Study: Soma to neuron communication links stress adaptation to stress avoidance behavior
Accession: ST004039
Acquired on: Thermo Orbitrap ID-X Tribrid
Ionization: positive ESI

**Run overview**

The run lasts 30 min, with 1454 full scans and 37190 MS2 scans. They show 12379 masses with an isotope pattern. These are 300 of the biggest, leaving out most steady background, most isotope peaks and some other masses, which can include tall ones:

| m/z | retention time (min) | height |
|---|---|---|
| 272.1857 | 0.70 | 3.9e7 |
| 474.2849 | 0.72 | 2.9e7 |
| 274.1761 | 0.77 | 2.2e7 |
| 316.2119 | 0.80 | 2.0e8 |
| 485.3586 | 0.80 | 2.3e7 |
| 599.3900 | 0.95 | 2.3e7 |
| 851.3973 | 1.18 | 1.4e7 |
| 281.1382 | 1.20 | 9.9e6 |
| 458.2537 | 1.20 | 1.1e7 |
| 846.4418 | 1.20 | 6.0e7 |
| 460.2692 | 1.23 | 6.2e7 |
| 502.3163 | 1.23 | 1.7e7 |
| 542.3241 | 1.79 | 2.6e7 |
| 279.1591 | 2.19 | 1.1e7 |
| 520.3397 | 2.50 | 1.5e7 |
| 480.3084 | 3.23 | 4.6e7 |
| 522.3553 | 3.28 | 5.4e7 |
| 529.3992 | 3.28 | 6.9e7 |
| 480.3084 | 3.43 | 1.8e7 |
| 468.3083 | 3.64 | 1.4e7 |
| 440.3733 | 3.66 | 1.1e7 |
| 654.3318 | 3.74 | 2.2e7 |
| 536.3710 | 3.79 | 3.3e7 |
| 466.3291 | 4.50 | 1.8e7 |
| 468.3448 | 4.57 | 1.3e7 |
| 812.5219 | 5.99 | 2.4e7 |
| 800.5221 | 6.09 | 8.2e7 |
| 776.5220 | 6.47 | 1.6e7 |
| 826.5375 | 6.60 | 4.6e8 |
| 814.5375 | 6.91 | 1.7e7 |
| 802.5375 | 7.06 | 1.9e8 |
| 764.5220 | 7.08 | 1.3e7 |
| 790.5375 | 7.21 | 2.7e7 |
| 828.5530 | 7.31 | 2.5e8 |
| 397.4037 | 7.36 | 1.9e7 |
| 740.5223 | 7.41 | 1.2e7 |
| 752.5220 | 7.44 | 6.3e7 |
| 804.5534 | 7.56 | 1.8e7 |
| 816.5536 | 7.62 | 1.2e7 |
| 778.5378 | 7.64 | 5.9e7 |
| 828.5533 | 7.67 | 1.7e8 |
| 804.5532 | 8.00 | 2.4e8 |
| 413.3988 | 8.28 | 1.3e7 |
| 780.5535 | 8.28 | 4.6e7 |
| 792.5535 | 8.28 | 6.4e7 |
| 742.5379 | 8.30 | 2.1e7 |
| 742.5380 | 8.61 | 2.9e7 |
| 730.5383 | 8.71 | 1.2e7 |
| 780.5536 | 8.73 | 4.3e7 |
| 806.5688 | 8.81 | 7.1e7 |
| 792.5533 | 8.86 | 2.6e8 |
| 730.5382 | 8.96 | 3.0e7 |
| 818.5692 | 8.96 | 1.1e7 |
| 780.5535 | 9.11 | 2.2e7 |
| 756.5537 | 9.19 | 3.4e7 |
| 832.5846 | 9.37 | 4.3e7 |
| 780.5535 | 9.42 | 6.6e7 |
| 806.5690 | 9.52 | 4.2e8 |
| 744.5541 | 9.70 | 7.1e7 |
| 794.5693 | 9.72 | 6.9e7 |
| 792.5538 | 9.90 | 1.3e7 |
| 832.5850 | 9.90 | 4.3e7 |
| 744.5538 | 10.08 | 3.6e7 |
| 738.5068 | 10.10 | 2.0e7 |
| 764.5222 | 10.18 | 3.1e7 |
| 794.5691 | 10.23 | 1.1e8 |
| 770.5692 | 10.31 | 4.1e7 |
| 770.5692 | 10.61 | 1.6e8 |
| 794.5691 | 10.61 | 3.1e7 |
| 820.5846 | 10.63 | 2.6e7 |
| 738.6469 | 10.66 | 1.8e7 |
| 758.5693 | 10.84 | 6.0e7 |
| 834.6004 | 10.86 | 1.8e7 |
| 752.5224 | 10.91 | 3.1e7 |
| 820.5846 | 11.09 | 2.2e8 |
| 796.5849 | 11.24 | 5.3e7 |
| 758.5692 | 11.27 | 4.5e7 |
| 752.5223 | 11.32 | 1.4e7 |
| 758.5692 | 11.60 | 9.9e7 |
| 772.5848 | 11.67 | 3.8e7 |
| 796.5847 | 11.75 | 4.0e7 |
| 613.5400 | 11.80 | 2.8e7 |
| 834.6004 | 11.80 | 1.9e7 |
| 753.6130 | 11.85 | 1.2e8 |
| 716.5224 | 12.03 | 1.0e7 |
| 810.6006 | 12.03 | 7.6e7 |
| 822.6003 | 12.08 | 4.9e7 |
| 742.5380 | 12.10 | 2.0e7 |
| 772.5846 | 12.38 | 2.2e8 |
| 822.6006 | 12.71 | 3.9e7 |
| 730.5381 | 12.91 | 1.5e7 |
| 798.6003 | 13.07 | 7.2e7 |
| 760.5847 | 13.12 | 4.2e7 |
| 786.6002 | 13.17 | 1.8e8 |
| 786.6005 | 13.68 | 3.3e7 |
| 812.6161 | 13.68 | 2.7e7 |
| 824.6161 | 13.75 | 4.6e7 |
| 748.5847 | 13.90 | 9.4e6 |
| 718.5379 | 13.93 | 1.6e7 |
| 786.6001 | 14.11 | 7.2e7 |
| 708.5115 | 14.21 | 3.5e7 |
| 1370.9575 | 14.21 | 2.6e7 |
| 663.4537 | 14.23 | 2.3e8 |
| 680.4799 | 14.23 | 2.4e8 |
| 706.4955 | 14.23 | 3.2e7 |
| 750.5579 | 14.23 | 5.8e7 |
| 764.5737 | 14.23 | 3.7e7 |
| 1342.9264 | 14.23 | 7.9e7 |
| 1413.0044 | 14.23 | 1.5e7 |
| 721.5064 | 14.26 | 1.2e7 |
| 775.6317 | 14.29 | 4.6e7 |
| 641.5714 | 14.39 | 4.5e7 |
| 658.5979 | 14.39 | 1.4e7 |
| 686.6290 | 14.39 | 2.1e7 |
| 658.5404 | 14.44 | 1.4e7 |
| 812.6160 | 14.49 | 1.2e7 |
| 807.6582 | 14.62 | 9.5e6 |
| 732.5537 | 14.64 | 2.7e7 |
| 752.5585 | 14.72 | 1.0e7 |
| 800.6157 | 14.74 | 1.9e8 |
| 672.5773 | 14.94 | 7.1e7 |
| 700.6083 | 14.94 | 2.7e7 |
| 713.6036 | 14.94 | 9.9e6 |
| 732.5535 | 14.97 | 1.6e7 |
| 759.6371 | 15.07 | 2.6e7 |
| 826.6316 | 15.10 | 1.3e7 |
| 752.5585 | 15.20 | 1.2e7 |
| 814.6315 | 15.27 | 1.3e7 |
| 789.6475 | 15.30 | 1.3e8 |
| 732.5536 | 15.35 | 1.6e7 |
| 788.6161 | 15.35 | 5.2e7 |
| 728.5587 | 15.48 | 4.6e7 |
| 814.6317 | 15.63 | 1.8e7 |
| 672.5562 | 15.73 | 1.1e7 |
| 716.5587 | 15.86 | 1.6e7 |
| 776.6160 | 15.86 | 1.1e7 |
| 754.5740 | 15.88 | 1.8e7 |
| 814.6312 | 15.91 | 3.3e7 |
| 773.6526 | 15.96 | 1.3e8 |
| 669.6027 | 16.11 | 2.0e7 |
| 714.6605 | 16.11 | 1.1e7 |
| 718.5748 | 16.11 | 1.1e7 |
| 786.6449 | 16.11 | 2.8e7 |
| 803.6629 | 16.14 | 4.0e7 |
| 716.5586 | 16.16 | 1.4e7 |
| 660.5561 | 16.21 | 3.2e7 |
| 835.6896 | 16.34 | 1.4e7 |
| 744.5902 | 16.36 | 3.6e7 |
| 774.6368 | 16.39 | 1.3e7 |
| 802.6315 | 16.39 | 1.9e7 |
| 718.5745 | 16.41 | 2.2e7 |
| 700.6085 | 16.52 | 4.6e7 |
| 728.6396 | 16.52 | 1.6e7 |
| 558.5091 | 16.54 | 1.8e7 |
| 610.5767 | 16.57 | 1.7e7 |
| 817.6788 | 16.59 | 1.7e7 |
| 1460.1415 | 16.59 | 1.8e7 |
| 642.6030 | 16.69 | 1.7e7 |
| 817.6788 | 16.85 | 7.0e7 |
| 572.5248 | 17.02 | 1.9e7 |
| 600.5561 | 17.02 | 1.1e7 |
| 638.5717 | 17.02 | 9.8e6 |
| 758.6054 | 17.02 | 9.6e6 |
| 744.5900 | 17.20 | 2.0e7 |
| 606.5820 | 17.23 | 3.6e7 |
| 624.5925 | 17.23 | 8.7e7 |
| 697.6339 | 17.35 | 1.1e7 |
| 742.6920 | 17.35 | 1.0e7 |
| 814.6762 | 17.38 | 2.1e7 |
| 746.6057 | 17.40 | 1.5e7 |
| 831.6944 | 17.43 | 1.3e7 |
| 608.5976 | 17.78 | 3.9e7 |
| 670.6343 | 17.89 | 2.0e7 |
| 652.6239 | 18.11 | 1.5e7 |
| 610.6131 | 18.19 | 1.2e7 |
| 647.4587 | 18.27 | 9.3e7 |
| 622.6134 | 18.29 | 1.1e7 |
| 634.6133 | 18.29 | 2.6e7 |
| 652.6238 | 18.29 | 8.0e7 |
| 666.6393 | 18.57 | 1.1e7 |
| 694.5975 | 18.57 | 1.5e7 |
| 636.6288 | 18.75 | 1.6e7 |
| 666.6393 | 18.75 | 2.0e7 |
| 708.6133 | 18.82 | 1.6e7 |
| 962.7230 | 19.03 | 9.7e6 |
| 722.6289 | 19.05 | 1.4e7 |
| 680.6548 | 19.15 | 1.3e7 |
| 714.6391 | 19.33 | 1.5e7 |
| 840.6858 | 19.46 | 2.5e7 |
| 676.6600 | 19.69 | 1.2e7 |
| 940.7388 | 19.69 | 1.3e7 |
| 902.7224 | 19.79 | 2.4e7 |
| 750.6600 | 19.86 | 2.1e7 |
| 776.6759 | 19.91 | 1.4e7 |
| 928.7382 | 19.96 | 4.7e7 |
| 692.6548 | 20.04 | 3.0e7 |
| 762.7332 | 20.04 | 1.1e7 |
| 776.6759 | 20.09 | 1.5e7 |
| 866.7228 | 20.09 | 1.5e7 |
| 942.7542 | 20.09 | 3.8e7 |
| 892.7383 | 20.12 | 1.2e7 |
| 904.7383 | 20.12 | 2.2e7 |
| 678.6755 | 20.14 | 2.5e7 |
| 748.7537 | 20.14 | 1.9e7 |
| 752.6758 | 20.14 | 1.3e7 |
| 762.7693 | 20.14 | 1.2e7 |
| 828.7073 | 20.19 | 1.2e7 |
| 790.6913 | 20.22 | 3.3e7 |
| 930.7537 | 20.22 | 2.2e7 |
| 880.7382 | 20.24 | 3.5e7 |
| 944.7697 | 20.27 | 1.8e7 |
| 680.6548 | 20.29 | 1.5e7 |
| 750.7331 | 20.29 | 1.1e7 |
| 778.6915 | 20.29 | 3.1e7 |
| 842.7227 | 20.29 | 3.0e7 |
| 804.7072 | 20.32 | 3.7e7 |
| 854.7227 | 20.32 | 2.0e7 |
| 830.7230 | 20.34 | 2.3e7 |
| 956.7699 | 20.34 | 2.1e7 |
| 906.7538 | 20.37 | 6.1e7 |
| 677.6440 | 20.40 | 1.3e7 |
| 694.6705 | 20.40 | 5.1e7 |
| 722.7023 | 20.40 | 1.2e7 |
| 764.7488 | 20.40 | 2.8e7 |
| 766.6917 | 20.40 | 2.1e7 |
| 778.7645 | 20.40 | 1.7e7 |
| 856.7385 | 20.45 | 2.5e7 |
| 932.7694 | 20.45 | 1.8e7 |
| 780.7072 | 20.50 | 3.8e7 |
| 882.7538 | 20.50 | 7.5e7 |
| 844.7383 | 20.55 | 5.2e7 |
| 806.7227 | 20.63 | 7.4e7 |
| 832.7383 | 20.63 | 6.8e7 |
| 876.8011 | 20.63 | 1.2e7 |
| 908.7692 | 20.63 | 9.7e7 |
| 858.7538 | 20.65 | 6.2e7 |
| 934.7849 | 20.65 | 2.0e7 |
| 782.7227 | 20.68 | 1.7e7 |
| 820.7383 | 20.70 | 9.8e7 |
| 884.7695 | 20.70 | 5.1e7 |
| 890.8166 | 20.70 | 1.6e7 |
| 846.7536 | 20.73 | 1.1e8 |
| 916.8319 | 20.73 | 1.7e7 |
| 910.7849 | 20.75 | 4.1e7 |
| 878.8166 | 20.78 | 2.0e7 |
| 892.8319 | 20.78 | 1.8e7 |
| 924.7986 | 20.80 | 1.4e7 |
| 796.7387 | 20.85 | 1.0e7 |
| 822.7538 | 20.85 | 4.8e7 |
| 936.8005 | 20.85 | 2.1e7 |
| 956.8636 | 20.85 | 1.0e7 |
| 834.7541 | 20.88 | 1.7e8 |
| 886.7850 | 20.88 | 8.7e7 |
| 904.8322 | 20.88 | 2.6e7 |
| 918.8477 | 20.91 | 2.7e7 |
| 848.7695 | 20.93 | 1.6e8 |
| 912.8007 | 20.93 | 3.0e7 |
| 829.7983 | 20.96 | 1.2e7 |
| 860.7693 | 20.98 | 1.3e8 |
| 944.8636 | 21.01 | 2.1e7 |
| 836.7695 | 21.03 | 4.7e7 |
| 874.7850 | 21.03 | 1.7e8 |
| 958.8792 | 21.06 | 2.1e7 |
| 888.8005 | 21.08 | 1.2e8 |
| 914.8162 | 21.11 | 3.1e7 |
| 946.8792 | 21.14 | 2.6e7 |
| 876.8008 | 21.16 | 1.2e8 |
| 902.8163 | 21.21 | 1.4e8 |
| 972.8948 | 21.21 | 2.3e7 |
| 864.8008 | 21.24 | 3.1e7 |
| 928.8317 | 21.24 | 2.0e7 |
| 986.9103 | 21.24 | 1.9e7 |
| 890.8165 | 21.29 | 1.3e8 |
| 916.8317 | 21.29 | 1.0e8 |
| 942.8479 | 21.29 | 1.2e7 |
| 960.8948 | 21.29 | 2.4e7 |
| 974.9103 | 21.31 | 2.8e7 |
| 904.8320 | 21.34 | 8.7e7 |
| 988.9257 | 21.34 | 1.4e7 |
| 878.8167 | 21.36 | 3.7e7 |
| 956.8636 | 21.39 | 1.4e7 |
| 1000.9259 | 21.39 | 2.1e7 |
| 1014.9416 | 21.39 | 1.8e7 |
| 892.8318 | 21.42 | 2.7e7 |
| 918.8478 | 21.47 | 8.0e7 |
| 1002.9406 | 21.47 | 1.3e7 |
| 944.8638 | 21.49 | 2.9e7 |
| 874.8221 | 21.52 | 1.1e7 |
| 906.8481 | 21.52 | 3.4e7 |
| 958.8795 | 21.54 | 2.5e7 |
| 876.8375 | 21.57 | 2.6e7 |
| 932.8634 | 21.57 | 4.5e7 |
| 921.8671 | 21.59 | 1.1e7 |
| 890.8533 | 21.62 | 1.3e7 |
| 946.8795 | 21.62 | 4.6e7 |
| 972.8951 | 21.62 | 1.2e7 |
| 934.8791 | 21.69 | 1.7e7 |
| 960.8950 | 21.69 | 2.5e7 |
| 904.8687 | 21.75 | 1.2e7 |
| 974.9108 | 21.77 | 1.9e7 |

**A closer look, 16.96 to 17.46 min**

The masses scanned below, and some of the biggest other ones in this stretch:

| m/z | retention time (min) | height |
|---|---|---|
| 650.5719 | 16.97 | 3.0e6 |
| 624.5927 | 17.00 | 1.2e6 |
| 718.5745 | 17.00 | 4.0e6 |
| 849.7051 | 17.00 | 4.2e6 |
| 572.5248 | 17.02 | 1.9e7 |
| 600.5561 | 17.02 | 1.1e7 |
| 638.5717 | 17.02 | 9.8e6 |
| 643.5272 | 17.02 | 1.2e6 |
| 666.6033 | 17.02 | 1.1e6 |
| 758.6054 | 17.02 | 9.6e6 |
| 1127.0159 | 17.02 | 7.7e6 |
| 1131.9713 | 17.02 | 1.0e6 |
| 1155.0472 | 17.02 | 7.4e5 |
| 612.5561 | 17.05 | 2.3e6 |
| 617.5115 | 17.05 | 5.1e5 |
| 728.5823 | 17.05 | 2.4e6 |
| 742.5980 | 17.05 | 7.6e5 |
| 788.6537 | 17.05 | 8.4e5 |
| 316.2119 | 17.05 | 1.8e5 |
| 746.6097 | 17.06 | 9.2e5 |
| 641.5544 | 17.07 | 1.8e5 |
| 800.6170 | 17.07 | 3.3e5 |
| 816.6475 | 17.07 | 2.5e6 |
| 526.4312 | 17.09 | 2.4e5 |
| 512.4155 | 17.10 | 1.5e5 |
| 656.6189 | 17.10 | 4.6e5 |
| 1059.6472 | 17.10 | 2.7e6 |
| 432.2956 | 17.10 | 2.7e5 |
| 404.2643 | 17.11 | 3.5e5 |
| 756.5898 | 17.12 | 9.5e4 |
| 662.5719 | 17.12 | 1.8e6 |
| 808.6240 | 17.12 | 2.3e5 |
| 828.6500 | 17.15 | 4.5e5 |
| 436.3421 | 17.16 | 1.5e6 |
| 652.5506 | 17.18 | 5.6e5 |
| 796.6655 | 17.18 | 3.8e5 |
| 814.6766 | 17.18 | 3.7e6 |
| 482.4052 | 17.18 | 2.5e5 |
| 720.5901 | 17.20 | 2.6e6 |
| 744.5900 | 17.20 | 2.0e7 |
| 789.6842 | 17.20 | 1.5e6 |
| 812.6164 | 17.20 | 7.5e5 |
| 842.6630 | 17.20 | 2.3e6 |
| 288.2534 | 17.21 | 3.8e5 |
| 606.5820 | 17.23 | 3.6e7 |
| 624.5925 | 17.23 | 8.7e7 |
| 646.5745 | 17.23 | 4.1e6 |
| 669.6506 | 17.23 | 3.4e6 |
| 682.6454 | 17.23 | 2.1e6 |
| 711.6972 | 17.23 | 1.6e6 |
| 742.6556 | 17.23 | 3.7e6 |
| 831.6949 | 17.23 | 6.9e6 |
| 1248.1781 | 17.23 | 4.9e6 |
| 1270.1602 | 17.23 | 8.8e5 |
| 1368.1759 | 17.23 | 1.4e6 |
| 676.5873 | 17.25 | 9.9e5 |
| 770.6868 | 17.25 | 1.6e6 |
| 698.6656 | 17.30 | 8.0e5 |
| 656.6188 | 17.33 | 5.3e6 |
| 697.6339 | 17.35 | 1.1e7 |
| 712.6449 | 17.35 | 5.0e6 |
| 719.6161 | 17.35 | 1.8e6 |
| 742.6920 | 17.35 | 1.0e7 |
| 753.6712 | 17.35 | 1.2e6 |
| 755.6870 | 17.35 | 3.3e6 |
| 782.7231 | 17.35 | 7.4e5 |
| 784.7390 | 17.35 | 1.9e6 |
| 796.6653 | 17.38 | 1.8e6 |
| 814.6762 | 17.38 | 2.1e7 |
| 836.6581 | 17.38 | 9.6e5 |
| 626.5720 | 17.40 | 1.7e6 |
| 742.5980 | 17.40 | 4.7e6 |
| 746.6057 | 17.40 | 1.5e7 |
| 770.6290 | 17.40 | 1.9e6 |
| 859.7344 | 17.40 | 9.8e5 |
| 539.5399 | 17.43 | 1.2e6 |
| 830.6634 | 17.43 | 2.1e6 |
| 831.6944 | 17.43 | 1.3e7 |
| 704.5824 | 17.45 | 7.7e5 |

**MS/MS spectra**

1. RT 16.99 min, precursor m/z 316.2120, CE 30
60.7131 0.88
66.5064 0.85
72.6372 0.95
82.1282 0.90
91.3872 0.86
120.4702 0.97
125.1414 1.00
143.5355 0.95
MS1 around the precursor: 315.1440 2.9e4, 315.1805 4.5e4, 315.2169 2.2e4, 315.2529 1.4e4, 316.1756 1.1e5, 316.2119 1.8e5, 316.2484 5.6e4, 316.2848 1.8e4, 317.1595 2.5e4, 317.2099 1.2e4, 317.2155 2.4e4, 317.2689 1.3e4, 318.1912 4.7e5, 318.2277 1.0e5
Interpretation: Best ion formula, uncertain: C16H30NO5+. A better scan would help confirm this. Some main peaks are unassigned, so the spectrum may be mixed. The spectrum may be mixed.

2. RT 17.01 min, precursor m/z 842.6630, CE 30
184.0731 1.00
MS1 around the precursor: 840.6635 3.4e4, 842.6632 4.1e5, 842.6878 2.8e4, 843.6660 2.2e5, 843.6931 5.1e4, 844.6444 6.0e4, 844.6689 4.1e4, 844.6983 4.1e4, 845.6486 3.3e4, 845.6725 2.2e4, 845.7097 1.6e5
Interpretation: C48H93NO8P+; most likely C48H92NO8P as [M+H]+. No structure assigned. Likely class: Glycerophospholipids.

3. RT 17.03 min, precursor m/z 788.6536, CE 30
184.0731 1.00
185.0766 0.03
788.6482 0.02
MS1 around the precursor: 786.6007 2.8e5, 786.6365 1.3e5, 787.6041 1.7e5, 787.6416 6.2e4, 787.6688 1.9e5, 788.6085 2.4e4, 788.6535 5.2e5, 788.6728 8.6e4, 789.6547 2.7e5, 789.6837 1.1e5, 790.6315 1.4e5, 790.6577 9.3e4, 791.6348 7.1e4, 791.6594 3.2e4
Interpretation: C45H91NO7P+; most likely C45H90NO7P as [M+H]+. No structure assigned. Likely class: Glycerophospholipids.

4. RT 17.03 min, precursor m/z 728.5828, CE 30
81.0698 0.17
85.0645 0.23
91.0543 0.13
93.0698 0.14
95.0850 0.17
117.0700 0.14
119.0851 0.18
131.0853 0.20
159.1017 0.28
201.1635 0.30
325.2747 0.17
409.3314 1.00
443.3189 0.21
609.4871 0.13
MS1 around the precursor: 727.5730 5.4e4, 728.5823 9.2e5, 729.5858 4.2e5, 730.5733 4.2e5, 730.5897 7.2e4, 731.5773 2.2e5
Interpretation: Best ion formula, uncertain: C45H78NO6+.

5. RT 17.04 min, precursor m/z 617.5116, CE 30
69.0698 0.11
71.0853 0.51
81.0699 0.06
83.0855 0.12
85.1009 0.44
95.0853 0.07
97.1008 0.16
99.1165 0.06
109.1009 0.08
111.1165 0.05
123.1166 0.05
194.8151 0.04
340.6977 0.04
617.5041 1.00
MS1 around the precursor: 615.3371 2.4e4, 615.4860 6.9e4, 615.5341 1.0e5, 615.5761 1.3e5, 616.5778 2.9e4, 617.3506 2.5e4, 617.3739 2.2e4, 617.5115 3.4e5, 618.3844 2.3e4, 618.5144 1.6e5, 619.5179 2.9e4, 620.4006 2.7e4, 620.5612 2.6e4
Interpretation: Low-mass fragments fit 97.1008 C7H13+, 85.1009 C6H13+, 83.0855 C6H11+, 71.0853 C5H11+, 69.0698 C5H9+. Tentative formulas, best first: C37H70NaO5+, score 0.59. If right, neutral C37H70O5, [M+Na]+. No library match.

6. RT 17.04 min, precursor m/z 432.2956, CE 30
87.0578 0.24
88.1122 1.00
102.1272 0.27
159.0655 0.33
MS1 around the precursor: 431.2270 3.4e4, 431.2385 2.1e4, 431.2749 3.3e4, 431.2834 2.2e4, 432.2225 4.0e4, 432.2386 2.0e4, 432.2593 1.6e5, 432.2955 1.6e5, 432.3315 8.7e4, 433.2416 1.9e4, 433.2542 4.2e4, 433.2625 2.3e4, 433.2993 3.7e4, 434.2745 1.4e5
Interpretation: Best ion formula, uncertain: C22H42NO7+. The spectrum may be mixed.

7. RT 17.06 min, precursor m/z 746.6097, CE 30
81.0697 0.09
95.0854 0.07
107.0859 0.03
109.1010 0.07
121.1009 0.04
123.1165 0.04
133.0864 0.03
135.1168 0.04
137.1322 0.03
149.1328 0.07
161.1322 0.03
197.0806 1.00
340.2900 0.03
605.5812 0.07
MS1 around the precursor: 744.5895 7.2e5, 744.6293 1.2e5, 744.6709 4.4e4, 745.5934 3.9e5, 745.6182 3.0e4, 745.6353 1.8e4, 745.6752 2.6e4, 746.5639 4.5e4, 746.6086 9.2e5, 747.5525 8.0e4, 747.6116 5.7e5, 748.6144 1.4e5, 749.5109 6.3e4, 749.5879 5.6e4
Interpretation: Likely ubiquinol-8, COc1c(O)c(C)c(CC=C(C)CCC=C(C)CCC=C(C)CCC=C(C)CCC=C(C)CCC=C(C)CCC=C(C)CCC=C(C)C)c(O)c1OC (C49H76O4, [M+NH4]+).
Possible structures for C49H76O4 [M+NH4]+ (probability): 0.71 ubiquinol-8, COc1c(O)c(C)c(CC=C(C)CCC=C(C)CCC=C(C)CCC=C(C)CCC=C(C)CCC=C(C)CCC=C(C)CCC=C(C)C)c(O)c1OC; 0.29 none of these

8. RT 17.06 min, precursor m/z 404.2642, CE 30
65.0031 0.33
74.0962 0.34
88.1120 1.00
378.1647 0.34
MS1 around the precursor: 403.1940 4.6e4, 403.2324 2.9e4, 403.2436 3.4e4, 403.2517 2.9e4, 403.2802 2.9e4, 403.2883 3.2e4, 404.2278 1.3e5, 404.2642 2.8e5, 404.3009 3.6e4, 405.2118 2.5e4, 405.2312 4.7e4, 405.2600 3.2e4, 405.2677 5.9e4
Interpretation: Best ion formula, uncertain: C20H38NO7+. A better scan would help confirm this.

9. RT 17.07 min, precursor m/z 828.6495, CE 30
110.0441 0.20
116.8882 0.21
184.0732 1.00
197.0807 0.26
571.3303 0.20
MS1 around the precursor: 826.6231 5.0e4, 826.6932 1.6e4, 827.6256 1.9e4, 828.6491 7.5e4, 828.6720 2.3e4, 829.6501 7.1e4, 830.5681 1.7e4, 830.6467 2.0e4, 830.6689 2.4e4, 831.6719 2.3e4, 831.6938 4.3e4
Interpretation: Level 4: C47H91NO8P+.

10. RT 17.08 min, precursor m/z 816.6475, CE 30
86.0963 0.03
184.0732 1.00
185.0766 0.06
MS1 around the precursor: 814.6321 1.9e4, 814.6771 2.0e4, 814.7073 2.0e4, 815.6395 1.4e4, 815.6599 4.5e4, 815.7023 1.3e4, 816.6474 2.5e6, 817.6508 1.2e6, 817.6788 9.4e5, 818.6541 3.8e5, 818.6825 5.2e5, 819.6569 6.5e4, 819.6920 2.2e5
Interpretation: Lipid: PC 38:1 (C46H90NO8P, [M+H]+). Only the total of carbons and double bonds is known.

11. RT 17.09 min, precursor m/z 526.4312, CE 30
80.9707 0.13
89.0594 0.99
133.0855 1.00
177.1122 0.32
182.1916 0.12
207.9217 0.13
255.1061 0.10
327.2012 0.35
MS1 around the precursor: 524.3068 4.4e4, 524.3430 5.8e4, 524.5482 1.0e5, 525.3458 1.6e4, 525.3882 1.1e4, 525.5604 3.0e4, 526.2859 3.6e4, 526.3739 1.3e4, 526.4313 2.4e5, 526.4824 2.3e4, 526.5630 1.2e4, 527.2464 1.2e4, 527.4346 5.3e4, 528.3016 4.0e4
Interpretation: C27H60NO8+; most likely C27H56O8 as [M+NH4]+. No structure assigned. Likely class: Organooxygen compounds.
Possible structures for C27H56O8 [M+NH4]+ (probability): 0.19 CCCCCCCCCCCCCOCCOCCOCCOCCOCCOCCOCCO; 0.10 CCCCCCCCCCCC(C)OCCOCCOCCOCCOCCOCCOCCO (in silico); 0.71 none of these

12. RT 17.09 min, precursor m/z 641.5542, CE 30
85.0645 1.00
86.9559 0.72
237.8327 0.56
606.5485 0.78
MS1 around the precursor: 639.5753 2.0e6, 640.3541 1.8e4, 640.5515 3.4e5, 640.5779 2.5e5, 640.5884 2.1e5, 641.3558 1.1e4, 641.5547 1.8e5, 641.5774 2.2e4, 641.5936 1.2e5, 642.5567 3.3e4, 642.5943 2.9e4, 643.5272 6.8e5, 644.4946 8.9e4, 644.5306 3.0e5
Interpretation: Reads as inorganic or metal-containing ion.

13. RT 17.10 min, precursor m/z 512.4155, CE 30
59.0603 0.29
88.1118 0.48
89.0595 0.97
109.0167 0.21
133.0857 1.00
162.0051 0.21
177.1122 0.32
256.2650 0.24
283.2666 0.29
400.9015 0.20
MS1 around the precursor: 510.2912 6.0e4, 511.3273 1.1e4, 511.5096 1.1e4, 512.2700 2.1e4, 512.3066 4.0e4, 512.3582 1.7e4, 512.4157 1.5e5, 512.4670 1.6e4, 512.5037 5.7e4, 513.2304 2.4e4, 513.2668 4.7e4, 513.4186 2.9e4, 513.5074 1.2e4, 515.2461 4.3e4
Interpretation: Ion formula C26H58NO8+; adduct and structure open. Likely class: Organooxygen compounds.

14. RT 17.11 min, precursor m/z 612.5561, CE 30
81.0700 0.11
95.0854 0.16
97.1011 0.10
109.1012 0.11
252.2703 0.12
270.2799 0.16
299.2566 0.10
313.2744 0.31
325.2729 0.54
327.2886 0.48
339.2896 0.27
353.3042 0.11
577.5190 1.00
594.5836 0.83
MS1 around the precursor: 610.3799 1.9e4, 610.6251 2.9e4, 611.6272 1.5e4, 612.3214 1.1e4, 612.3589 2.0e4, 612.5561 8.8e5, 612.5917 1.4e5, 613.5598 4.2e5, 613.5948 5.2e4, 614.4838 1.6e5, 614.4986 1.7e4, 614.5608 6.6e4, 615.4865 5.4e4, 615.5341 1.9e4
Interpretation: Level 3: DG 34:1 | C37H70O5 | [M+NH4]+.

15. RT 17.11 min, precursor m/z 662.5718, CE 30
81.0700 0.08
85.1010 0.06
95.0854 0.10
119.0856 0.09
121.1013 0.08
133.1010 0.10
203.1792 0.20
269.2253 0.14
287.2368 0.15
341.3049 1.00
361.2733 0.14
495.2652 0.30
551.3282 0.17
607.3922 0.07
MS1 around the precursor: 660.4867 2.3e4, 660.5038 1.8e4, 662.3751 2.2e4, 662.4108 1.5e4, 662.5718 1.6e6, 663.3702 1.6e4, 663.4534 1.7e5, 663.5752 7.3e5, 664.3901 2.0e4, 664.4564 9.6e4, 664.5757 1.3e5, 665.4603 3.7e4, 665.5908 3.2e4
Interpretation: [M+NH4]+ of C41H72O5. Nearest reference: DG 18:0_20:4; the fit is partial. (diacylglycerol)

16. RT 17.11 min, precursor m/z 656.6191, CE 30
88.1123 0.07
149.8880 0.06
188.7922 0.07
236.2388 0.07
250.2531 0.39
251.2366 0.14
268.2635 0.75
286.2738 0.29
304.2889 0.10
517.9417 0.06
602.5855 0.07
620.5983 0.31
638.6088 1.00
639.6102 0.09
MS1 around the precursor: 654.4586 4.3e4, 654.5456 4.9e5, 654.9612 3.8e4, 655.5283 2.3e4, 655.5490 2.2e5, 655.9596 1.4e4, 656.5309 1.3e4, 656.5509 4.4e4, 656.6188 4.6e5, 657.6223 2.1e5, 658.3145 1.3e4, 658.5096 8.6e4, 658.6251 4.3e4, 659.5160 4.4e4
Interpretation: Lipid Cer 40:0;O4 (C40H81NO5, [M+H]+); chains and positions are not fixed.

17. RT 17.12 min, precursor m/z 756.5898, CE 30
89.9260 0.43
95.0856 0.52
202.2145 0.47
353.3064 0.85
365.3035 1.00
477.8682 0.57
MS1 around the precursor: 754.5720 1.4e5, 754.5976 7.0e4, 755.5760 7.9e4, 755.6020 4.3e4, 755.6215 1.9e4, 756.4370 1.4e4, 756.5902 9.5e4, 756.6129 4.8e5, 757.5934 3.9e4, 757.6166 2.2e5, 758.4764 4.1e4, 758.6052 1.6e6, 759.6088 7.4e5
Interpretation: Ion formula C43H83NO7P+; adduct and structure open. Likely class: Glycerophospholipids.

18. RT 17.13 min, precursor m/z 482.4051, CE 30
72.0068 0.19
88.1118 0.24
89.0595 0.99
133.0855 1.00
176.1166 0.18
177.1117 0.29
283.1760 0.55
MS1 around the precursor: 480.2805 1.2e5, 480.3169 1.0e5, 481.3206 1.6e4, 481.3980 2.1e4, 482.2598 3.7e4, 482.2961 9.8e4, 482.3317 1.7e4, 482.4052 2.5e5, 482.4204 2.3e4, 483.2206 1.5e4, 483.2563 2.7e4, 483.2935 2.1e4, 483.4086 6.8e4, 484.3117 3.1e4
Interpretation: Ion formula C25H56NO7+; adduct and structure open. Likely class: Organooxygen compounds.

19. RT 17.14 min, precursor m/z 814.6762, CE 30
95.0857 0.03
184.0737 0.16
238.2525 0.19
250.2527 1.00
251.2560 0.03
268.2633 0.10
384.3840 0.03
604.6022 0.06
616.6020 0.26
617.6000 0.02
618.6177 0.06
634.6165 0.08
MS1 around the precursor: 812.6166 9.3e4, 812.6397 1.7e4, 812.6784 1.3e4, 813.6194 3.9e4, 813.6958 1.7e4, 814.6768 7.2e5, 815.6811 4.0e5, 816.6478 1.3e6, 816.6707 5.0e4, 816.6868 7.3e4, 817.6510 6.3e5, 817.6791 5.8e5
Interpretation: Lipid HexCer 41:1;O3 (C47H91NO9, [M+H]+); chains and positions are not fixed.

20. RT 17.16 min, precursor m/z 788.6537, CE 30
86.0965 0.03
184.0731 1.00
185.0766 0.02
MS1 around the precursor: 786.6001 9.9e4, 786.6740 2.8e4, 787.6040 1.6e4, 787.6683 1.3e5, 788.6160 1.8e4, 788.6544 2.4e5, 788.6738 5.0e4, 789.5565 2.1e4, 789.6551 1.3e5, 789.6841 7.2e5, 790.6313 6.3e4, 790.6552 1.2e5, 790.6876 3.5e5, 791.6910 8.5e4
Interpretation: C45H91NO7P+; most likely C45H90NO7P as [M+H]+. No structure assigned. Likely class: Glycerophospholipids.

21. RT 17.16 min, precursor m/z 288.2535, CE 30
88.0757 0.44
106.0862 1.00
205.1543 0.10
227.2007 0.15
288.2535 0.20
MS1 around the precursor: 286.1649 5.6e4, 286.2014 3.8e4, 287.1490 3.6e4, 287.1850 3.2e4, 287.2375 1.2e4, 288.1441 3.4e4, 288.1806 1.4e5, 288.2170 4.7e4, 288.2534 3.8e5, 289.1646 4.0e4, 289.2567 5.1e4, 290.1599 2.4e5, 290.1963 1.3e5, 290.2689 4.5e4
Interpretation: [M+H]+ of C16H33NO3: Lauryl diethanolamide, CCCCCCCCCCCC(=O)N(CCO)CCO, or an isomer much like it. Likely class: Fatty Acyls.
Possible structures for C16H33NO3 [M+H]+ (probability): 0.16 Lauryl diethanolamide, CCCCCCCCCCCC(=O)N(CCO)CCO; 0.84 none of these

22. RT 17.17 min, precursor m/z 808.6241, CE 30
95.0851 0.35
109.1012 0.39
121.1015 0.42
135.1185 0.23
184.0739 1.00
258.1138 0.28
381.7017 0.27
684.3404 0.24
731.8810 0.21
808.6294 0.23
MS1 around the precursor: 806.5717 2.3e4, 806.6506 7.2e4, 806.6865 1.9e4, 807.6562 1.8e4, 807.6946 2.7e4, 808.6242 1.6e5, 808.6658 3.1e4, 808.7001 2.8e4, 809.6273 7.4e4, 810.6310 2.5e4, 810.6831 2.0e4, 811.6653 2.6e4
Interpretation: Precursor ion composition C47H87NO7P+; no structure assigned.

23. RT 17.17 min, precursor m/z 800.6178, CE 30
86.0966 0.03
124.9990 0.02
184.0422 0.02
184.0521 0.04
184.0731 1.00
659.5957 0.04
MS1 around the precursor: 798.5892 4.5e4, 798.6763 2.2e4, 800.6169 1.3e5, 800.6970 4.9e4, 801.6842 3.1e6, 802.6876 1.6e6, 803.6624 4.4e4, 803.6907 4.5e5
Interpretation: Ion formula C45H87NO8P+; adduct and structure open. Likely class: Glycerophospholipids.

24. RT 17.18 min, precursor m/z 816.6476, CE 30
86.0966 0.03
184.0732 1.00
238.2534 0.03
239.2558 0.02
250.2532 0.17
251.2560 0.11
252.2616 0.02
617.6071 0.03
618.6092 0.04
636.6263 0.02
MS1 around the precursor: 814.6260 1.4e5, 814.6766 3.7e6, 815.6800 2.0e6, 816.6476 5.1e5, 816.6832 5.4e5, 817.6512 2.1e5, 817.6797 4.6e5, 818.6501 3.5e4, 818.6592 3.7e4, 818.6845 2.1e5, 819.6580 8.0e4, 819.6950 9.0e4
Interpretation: C46H91NO8P+; most likely C46H90NO8P as [M+H]+. No structure assigned. Likely class: Glycerophospholipids.

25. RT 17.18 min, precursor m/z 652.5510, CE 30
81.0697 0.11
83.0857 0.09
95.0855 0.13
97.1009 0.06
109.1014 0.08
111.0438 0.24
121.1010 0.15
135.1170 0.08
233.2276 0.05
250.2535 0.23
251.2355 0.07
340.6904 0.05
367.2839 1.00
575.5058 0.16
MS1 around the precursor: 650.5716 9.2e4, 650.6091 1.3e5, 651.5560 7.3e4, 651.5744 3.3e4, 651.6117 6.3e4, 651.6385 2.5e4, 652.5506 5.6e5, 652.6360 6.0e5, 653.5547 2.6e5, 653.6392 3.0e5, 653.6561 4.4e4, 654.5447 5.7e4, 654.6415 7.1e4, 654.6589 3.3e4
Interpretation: Ion formula C39H74NO6+; adduct and structure open. Likely class: Glycerolipids.

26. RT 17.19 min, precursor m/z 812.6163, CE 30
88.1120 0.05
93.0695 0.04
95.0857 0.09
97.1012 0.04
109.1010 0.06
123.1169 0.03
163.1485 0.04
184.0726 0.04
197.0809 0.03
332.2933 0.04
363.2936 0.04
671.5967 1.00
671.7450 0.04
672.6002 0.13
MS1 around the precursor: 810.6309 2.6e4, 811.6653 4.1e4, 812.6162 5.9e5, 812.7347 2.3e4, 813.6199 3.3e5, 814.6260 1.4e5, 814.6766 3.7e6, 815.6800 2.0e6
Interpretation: PE 41:3, C46H86NO8P, [M+H]+; phosphatidylethanolamine by its class-specific fragments. Sum composition; the individual chains are not resolved.

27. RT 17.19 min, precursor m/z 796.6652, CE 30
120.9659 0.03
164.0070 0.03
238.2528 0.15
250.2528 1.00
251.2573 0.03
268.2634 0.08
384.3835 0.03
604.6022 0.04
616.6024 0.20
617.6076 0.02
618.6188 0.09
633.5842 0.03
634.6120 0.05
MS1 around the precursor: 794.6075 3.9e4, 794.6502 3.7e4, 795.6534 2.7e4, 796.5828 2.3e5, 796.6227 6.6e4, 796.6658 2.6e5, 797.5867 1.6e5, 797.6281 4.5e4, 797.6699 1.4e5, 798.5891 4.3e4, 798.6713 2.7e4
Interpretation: C47H90NO8+; most likely C47H89NO8 as [M+H]+. No structure assigned. Likely class: Sphingolipids.

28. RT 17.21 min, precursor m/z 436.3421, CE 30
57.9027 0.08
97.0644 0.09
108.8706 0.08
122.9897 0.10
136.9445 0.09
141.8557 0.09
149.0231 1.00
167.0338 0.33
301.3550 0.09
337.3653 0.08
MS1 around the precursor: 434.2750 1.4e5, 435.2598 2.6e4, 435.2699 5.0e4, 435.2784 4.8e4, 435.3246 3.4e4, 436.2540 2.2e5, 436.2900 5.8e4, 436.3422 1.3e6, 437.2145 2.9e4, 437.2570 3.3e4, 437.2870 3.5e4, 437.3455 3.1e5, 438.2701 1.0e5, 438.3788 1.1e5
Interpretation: Ion formula C26H46NO4+; adduct and structure open. Likely class: Benzene and substituted derivatives.
Possible structures for C26H42O4 [M+NH4]+ (probability): 0.10 Dinonyl phthalate, CCCCCCCCCOC(=O)c1ccccc1C(=O)OCCCCCCCCC; 0.04 bis(2-ethylheptyl) benzene-1,2-dicarboxylate, CCCCCC(CC)COC(=O)c1ccccc1C(=O)OCC(CC)CCCCC; 0.04 Octyl decyl phthalate, CCCCCCCCCCOC(=O)c1ccccc1C(=O)OCCCCCCCC; 0.04 2-octadecoxycarbonylbenzoic acid, CCCCCCCCCCCCCCCCCCOC(=O)c1ccccc1C(=O)O; 0.78 none of these

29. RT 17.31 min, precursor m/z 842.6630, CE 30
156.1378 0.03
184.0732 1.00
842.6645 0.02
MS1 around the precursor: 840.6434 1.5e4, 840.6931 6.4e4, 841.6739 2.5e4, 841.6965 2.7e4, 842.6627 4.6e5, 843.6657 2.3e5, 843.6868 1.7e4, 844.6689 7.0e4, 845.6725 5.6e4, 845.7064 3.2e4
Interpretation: [M+H]+ of PC 40:2, C48H92NO8P (rule-based lipid annotation). Only the total of carbons and double bonds is known.

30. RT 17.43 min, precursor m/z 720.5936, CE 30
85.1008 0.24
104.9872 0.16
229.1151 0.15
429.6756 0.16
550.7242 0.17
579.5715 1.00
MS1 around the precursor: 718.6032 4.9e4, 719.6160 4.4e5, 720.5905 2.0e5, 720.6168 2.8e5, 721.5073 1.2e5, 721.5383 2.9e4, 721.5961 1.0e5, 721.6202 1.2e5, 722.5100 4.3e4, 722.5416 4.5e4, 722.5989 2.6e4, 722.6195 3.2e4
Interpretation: Low-mass fragments fit 85.1008 C6H13+. Tentative formulas, best first: C47H78NO4+, score 0.20. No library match. The spectrum may be mixed.

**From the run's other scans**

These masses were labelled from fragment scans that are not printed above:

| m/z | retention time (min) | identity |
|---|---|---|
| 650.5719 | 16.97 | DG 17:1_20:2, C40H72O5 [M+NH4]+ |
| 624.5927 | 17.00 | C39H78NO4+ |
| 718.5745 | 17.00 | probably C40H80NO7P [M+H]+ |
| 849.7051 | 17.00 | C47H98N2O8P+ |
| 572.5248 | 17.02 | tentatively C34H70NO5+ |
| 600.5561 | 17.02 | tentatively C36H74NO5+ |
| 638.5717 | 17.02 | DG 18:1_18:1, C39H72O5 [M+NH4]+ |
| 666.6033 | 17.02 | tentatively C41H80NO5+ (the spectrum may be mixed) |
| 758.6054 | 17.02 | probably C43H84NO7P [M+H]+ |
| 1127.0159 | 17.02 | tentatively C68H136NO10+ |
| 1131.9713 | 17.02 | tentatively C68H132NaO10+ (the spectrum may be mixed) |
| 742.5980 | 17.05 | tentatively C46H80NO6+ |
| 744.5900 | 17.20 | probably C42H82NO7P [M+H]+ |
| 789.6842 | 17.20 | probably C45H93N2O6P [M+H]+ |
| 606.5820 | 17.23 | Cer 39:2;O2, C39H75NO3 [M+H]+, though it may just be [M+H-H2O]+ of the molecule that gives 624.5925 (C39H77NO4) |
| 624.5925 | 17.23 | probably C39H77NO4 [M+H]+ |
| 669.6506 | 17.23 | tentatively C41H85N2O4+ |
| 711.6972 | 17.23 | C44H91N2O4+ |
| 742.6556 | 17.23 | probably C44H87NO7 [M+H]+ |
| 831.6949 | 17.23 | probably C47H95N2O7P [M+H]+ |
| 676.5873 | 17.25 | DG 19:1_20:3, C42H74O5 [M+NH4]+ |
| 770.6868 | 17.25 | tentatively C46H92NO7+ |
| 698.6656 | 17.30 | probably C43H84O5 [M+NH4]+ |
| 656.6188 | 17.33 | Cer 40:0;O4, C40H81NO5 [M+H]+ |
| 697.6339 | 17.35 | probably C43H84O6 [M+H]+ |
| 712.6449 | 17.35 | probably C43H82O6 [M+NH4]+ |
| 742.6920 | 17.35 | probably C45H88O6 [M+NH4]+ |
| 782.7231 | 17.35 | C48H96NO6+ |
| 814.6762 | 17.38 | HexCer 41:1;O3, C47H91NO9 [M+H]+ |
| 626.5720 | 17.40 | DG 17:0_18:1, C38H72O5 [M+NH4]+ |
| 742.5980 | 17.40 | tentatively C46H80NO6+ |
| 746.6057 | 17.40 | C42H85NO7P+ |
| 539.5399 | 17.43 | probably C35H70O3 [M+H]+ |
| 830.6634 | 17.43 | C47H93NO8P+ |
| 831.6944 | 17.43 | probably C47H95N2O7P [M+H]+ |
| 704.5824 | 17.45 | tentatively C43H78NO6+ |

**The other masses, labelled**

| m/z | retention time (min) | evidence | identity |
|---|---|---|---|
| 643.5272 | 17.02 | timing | probably [M+Na]+ of the molecule that gives 638.5717 (DG 18:1_18:1) |
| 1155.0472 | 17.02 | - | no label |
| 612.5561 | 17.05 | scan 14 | DG 34:1, C37H70O5 [M+NH4]+ |
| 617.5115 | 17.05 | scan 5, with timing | probably [M+Na]+ of the molecule that gives 612.5561 (DG 34:1) |
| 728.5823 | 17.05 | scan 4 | tentatively C45H78NO6+ |
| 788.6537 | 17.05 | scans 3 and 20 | probably C45H90NO7P [M+H]+ |
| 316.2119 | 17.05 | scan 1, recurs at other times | tentatively C16H30NO5+ (the spectrum may be mixed) (perhaps background, or a peak's tail) |
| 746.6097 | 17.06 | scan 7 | likely ubiquinol-8, C49H76O4 [M+NH4]+ |
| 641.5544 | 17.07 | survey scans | probably an isotope peak of 640.5516 |
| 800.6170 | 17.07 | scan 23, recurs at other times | C45H87NO8P+ (perhaps background, or a peak's tail) |
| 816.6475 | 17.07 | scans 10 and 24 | PC 38:1, C46H90NO8P [M+H]+ |
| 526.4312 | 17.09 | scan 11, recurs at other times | probably C27H56O8 [M+NH4]+ (perhaps background, or a peak's tail) |
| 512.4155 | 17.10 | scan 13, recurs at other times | C26H58NO8+ (perhaps background, or a peak's tail) |
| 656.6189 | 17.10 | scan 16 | Cer 40:0;O4, C40H81NO5 [M+H]+ |
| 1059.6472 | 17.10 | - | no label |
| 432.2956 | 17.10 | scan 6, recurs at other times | tentatively C22H42NO7+ (the spectrum may be mixed) (perhaps background, or a peak's tail) |
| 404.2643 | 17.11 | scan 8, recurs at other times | tentatively C20H38NO7+ (perhaps background, or a peak's tail) |
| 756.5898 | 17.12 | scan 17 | C43H83NO7P+ |
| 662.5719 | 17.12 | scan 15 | tentatively DG 18:0_20:4 or an isomer, C41H72O5 [M+NH4]+ |
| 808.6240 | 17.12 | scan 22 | C47H87NO7P+ |
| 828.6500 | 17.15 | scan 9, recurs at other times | C47H91NO8P+ (perhaps background, or a peak's tail) |
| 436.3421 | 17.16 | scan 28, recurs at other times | C26H46NO4+ (perhaps background, or a peak's tail) |
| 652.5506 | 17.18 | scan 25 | C39H74NO6+ |
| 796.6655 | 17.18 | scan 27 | probably C47H89NO8 [M+H]+ |
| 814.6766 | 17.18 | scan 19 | HexCer 41:1;O3, C47H91NO9 [M+H]+ |
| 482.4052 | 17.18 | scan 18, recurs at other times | C25H56NO7+ (perhaps background, or a peak's tail) |
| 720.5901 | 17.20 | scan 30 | no label |
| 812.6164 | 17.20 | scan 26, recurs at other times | PE 41:3, C46H86NO8P [M+H]+ (perhaps background, or a peak's tail) |
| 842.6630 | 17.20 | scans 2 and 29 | PC 40:2, C48H92NO8P [M+H]+ |
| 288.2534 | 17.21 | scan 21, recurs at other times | Lauryl diethanolamide or an isomer, C16H33NO3 [M+H]+, usually a lab contaminant (perhaps background, or a peak's tail) |
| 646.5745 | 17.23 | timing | probably [M+Na]+ of the molecule that gives 624.5925 (C39H77NO4) |
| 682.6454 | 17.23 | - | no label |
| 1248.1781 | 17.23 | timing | probably [2M+H]+ of the molecule that gives 624.5925 (C39H77NO4) |
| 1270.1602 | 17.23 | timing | probably [2M+Na]+ of the molecule that gives 624.5925 (C39H77NO4) |
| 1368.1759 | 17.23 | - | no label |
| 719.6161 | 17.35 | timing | probably [M+Na]+ of the molecule that gives 697.6339 (C43H84O6) |
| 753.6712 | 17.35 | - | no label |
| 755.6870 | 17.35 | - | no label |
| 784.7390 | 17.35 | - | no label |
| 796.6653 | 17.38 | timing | probably [M+H-H2O]+ of the molecule that gives 814.6762 (HexCer 41:1;O3) |
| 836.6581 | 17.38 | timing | probably [M+Na]+ of the molecule that gives 814.6762 (HexCer 41:1;O3) |
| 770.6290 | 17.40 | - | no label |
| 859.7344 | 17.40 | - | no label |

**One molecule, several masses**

- At 17.02 min, 2 masses probably come from one molecule, DG 18:1_18:1 (C39H72O5): 638.5717 [M+NH4]+ and 643.5272 [M+Na]+.
- At 17.05 min, 2 masses probably come from one molecule, DG 34:1 (C37H70O5): 612.5561 [M+NH4]+ and 617.5115 [M+Na]+.
- At 17.23 min, 4 masses probably come from one molecule, C39H77NO4: 624.5925 [M+H]+, 646.5745 [M+Na]+, 1248.1781 [2M+H]+ and 1270.1602 [2M+Na]+.
- At 17.35 min, 2 masses probably come from one molecule, C43H84O6: 697.6339 [M+H]+ and 719.6161 [M+Na]+.
- At 17.38 min, 3 masses probably come from one molecule, HexCer 41:1;O3 (C47H91NO9): 814.6762 [M+H]+, 836.6581 [M+Na]+ and 796.6653 [M+H-H2O]+.